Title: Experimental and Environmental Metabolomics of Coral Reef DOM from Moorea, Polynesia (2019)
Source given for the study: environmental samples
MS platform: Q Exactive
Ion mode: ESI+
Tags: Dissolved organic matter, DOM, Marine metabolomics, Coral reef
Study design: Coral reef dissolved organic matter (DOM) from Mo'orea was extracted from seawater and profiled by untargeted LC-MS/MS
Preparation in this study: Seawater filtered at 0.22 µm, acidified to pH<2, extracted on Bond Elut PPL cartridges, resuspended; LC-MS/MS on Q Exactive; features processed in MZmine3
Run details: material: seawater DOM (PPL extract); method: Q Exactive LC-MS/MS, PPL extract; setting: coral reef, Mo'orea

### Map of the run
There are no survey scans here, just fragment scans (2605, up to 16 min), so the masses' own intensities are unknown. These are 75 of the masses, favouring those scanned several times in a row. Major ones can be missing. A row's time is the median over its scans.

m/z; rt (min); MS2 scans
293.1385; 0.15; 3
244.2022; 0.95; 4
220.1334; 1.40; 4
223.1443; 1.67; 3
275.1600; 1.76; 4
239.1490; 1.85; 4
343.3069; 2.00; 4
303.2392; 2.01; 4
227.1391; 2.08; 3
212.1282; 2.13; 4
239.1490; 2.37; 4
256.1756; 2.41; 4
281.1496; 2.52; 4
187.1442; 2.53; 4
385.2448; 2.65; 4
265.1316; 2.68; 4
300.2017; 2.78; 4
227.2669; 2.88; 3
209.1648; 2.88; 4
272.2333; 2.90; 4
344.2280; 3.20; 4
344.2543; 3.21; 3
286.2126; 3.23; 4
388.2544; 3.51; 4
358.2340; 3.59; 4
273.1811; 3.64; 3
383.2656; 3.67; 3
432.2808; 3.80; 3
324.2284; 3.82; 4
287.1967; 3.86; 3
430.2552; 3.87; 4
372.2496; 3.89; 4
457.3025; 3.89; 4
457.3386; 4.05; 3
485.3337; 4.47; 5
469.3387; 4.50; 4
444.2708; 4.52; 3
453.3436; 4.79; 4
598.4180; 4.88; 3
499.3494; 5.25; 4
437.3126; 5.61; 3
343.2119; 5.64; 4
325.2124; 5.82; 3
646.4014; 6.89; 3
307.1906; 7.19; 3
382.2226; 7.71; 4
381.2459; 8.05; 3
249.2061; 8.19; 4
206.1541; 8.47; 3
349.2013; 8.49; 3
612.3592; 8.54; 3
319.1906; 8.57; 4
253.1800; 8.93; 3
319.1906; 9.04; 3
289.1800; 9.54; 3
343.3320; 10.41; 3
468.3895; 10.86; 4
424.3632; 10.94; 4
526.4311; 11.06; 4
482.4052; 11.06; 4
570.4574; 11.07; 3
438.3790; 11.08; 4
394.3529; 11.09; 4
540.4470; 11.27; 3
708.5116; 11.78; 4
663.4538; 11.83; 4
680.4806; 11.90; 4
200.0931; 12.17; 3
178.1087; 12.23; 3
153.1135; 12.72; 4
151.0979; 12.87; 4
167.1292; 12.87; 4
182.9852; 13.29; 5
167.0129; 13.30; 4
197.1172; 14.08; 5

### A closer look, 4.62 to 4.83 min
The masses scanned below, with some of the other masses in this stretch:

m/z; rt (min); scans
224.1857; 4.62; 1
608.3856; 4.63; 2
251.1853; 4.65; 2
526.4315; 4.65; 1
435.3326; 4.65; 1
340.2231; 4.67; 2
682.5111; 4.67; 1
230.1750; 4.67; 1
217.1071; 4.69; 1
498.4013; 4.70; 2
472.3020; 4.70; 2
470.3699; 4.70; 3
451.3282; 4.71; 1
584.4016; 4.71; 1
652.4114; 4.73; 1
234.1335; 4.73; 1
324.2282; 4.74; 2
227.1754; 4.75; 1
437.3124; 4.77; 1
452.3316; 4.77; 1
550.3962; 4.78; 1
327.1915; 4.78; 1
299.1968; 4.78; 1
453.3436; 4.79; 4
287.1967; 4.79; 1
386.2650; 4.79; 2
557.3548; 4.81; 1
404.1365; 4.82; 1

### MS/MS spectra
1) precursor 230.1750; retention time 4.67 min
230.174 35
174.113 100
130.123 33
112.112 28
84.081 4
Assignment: Composition C12H24NO3+; not identified further.
Fragment ions: 230.174 precursor; 174.113 C8H16NO3+ loss of C4H8; 130.123 C7H16NO+; 112.112 C7H14N+

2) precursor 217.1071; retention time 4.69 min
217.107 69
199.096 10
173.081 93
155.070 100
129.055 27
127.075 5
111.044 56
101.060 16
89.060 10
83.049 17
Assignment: Composition C10H17O5+; not identified further.
Fragment ions: 217.107 precursor; 199.096 C10H15O4+ loss of H2O; 173.081 C8H13O4+ loss of C2H4O; 155.070 C8H11O3+ loss of C2H6O2; 129.055 C6H9O3+ loss of C4H8O2; 127.075 C7H11O2+ loss of C3H6O3; 111.044 C6H7O2+; 101.060 C5H9O2+; 89.060 C4H9O2+; 83.049 C5H7O+

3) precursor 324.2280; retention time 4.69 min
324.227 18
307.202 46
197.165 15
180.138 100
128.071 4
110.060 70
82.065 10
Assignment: Composition C17H30N3O3+; not identified further.
Fragment ions: 324.227 precursor; 307.202 C17H27N2O3+ loss of NH3; 197.165 C11H21N2O+; 180.138 C11H18NO+; 110.060 C6H8NO+; 82.065 C5H8N+

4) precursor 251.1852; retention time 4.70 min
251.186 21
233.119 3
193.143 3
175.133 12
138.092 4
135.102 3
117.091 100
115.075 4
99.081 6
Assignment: Likely formula C12H26O5 ([M+H]+, ion C12H27O5+).
Ranked candidates for C12H26O5 [M+H]+: CC(O)COCC(C)OC(C)COCC(C)O, p=29%; Tetrapropylene glycol, CC(O)COC(C)COC(C)COC(C)CO, p=18%; CC(O)COC(C)COCC(C)OCC(C)O, p=17%; 1-[2-[2-(2-hydroxypropoxy)propoxy]propoxy]propan-2-ol, CC(O)COCC(C)OCC(C)OCC(C)O, p=9%; 3-[3-[3-(3-hydroxypropoxy)propoxy]propoxy]propan-1-ol, OCCCOCCCOCCCOCCCO, p=9%; none of these, p=18%
Fragment ions: 251.186 precursor; 175.133 C9H19O3+ loss of C3H8O2; 117.091 C6H13O2+; 99.081 C6H11O+

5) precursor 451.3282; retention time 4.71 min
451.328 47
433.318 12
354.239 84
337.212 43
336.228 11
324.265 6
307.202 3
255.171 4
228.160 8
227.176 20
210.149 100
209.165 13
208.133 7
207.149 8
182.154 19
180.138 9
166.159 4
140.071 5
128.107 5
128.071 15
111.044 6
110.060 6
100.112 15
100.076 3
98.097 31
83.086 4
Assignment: Composition C24H43N4O4+; not identified further.
Fragment ions: 451.328 precursor; 433.318 C24H41N4O3+ loss of H2O; 354.239 C18H32N3O4+ loss of C6H11N; 337.212 C18H29N2O4+; 336.228 C18H30N3O3+; 324.265 C18H34N3O2+; 228.160 C12H22NO3+; 227.176 C12H23N2O2+; 210.149 C12H20NO2+; 209.165 C12H21N2O+; 208.133 C12H18NO2+; 207.149 C12H19N2O+; 182.154 C11H20NO+; 180.138 C11H18NO+; 140.071 C7H10NO2+; 128.107 C7H14NO+; 128.071 C6H10NO2+; 111.044 C6H7O2+; 110.060 C6H8NO+; 100.112 C6H14N+; 98.097 C6H12N+; 83.086 C6H11+

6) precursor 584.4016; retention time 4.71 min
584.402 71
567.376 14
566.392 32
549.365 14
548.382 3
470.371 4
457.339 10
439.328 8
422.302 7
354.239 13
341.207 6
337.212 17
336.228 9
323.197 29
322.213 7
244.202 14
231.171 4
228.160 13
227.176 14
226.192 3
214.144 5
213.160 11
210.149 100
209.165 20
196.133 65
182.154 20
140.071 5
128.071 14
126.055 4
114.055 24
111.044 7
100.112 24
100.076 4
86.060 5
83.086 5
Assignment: Likely formula C29H53N5O7 ([M+H]+, ion C29H54N5O7+).
Fragment ions: 584.402 precursor; 567.376 C29H51N4O7+ loss of NH3; 566.392 C29H52N5O6+ loss of H2O; 549.365 C29H49N4O6+ loss of H2O + NH3; 457.339 C23H45N4O5+; 439.328 C23H43N4O4+; 422.302 C23H40N3O4+; 354.239 C18H32N3O4+; 341.207 C17H29N2O5+; 337.212 C18H29N2O4+; 336.228 C18H30N3O3+; 323.197 C17H27N2O4+; 322.213 C17H28N3O3+; 244.202 C12H26N3O2+; 228.160 C12H22NO3+; 227.176 C12H23N2O2+; 214.144 C11H20NO3+; 213.160 C11H21N2O2+; 210.149 C12H20NO2+; 209.165 C12H21N2O+; 196.133 C11H18NO2+; 182.154 C11H20NO+; 140.071 C7H10NO2+; 128.071 C6H10NO2+; 126.055 C6H8NO2+; 114.055 C5H8NO2+; 111.044 C6H7O2+; 100.112 C6H14N+; 86.060 C4H8NO+; 83.086 C6H11+

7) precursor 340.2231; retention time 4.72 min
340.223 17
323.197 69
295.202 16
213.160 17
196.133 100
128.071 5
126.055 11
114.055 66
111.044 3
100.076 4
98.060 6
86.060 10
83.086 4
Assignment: Tentative composition C17H30N3O4+.
Fragment ions: 340.223 precursor; 323.197 C17H27N2O4+ loss of NH3; 295.202 C16H27N2O3+ loss of CH3NO; 213.160 C11H21N2O2+; 196.133 C11H18NO2+; 128.071 C6H10NO2+; 126.055 C6H8NO2+; 114.055 C5H8NO2+; 100.076 C5H10NO+; 98.060 C5H8NO+; 86.060 C4H8NO+; 83.086 C6H11+

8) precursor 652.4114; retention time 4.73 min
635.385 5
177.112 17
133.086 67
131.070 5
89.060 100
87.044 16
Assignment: Tentative: HO-PEG14-OH (C28H58O15, [M+NH4]+), C(COCCOCCOCCOCCOCCOCCOCCOCCOCCO)OCCOCCOCCOCCO, or a close isomer.
Fragment ions: 635.385 C28H59O15+ loss of NH3; 177.112 C8H17O4+; 133.086 C6H13O3+; 131.070 C6H11O3+; 89.060 C4H9O2+; 87.044 C4H7O2+

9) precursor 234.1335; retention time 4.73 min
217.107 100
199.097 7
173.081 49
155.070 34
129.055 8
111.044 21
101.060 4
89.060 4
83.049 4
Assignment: Composition C10H20NO5+; not identified further.
Fragment ions: 217.107 C10H17O5+ loss of NH3; 199.097 C10H15O4+ loss of H2O + NH3; 173.081 C8H13O4+ loss of C2H7NO; 155.070 C8H11O3+; 129.055 C6H9O3+; 111.044 C6H7O2+; 101.060 C5H9O2+

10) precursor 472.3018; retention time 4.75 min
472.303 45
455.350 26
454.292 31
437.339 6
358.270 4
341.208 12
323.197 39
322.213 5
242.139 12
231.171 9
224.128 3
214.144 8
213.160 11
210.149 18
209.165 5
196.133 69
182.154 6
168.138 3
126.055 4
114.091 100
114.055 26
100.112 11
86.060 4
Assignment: Likely formula C23H41N3O7 ([M+H]+, ion C23H42N3O7+).
Fragment ions: 472.303 precursor; 454.292 C23H40N3O6+ loss of H2O; 358.270 C18H36N3O4+; 341.208 C17H29N2O5+; 323.197 C17H27N2O4+; 322.213 C17H28N3O3+; 242.139 C12H20NO4+; 231.171 C11H23N2O3+; 214.144 C11H20NO3+; 213.160 C11H21N2O2+; 210.149 C12H20NO2+; 209.165 C12H21N2O+; 196.133 C11H18NO2+; 182.154 C11H20NO+; 126.055 C6H8NO2+; 114.091 C6H12NO+; 114.055 C5H8NO2+; 100.112 C6H14N+

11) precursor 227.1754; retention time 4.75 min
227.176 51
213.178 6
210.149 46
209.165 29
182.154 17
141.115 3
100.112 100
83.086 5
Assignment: Composition C12H23N2O2+; not identified further. Possibly formed in the source.
Fragment ions: 227.176 precursor; 210.149 C12H20NO2+ loss of NH3; 209.165 C12H21N2O+ loss of H2O; 182.154 C11H20NO+ loss of CH3NO; 100.112 C6H14N+; 83.086 C6H11+

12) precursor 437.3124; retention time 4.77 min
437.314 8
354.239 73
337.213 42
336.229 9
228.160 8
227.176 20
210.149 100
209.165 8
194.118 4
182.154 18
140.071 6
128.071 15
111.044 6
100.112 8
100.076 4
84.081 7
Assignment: Composition C23H41N4O4+; not identified further.
Fragment ions: 437.314 precursor; 354.239 C18H32N3O4+ loss of C5H9N; 337.213 C18H29N2O4+; 336.229 C18H30N3O3+; 228.160 C12H22NO3+; 227.176 C12H23N2O2+; 210.149 C12H20NO2+; 209.165 C12H21N2O+; 182.154 C11H20NO+; 140.071 C7H10NO2+; 128.071 C6H10NO2+; 111.044 C6H7O2+; 100.112 C6H14N+; 84.081 C5H10N+

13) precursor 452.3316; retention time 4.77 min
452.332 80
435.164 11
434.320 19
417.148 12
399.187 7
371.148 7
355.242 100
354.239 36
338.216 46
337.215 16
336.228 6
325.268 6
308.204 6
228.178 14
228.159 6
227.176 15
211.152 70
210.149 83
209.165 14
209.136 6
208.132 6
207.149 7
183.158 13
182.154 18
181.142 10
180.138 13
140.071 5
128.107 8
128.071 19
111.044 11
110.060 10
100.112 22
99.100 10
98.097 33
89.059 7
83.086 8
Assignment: Tentative composition C24H43N4O4+. The selected precursor is its M+1 isotope peak.

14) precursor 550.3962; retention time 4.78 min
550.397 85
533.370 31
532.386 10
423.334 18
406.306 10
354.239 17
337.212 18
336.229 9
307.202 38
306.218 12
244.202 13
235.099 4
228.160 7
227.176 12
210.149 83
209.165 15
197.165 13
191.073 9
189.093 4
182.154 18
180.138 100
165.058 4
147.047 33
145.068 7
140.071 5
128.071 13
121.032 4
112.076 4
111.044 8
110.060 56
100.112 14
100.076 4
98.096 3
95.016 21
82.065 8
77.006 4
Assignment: Composition C29H52N5O5+; not identified further.
Fragment ions: 550.397 precursor; 533.370 C29H49N4O5+ loss of NH3; 532.386 C29H50N5O4+ loss of H2O; 423.334 C23H43N4O3+; 406.306 C23H40N3O3+; 354.239 C18H32N3O4+; 337.212 C18H29N2O4+; 336.229 C18H30N3O3+; 307.202 C17H27N2O3+; 306.218 C17H28N3O2+; 244.202 C12H26N3O2+; 228.160 C12H22NO3+; 227.176 C12H23N2O2+; 210.149 C12H20NO2+; 209.165 C12H21N2O+; 197.165 C11H21N2O+; 182.154 C11H20NO+; 180.138 C11H18NO+; 140.071 C7H10NO2+; 128.071 C6H10NO2+; 111.044 C6H7O2+; 110.060 C6H8NO+; 100.112 C6H14N+; 100.076 C5H10NO+; 82.065 C5H8N+

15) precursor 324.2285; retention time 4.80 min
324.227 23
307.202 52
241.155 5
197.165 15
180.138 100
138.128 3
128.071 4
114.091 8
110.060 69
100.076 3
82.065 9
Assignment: Composition C17H30N3O3+; not identified further.
Fragment ions: 324.227 precursor; 307.202 C17H27N2O3+ loss of NH3; 241.155 C12H21N2O3+ loss of C5H9N; 197.165 C11H21N2O+; 180.138 C11H18NO+; 114.091 C6H12NO+; 110.060 C6H8NO+; 82.065 C5H8N+

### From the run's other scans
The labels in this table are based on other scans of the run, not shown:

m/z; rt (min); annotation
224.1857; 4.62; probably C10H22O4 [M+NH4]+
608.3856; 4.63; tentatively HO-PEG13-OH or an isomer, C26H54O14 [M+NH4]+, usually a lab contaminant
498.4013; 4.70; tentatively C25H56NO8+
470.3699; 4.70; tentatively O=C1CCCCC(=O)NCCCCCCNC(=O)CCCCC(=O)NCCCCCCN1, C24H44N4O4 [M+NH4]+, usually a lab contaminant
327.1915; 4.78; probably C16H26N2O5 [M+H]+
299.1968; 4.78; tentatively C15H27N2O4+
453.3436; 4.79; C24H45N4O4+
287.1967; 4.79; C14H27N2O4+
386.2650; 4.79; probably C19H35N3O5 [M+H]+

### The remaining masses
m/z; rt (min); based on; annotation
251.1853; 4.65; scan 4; probably C12H26O5 [M+H]+
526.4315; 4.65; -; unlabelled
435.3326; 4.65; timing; probably [M+H-H2O]+ of the molecule that gives 470.3699 (tentatively O=C1CCCCC(=O)NCCCCCCNC(=O)CCCCC(=O)NCCCCCCN1), usually a lab contaminant
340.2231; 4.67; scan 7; tentatively C17H30N3O4+
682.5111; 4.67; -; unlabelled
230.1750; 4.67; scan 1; C12H24NO3+
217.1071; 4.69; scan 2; C10H17O5+
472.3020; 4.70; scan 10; probably C23H41N3O7 [M+H]+
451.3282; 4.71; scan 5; C24H43N4O4+
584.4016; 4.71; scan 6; probably C29H53N5O7 [M+H]+
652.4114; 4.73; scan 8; tentatively HO-PEG14-OH or an isomer, C28H58O15 [M+NH4]+, usually a lab contaminant
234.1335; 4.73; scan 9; C10H20NO5+
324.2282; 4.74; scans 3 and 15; C17H30N3O3+
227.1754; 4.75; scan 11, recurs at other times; C12H23N2O2+ (perhaps background, or a peak's tail)
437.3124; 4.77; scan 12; C23H41N4O4+
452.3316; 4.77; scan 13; perhaps an isotope peak of C24H43N4O4+
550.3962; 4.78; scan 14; C29H52N5O5+
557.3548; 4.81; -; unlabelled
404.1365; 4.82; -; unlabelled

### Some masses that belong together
- At 4.70 min, 2 masses probably come from one molecule, tentatively O=C1CCCCC(=O)NCCCCCCNC(=O)CCCCC(=O)NCCCCCCN1 (C24H44N4O4), usually a lab contaminant: 470.3699 [M+NH4]+ and 435.3326 [M+H-H2O]+.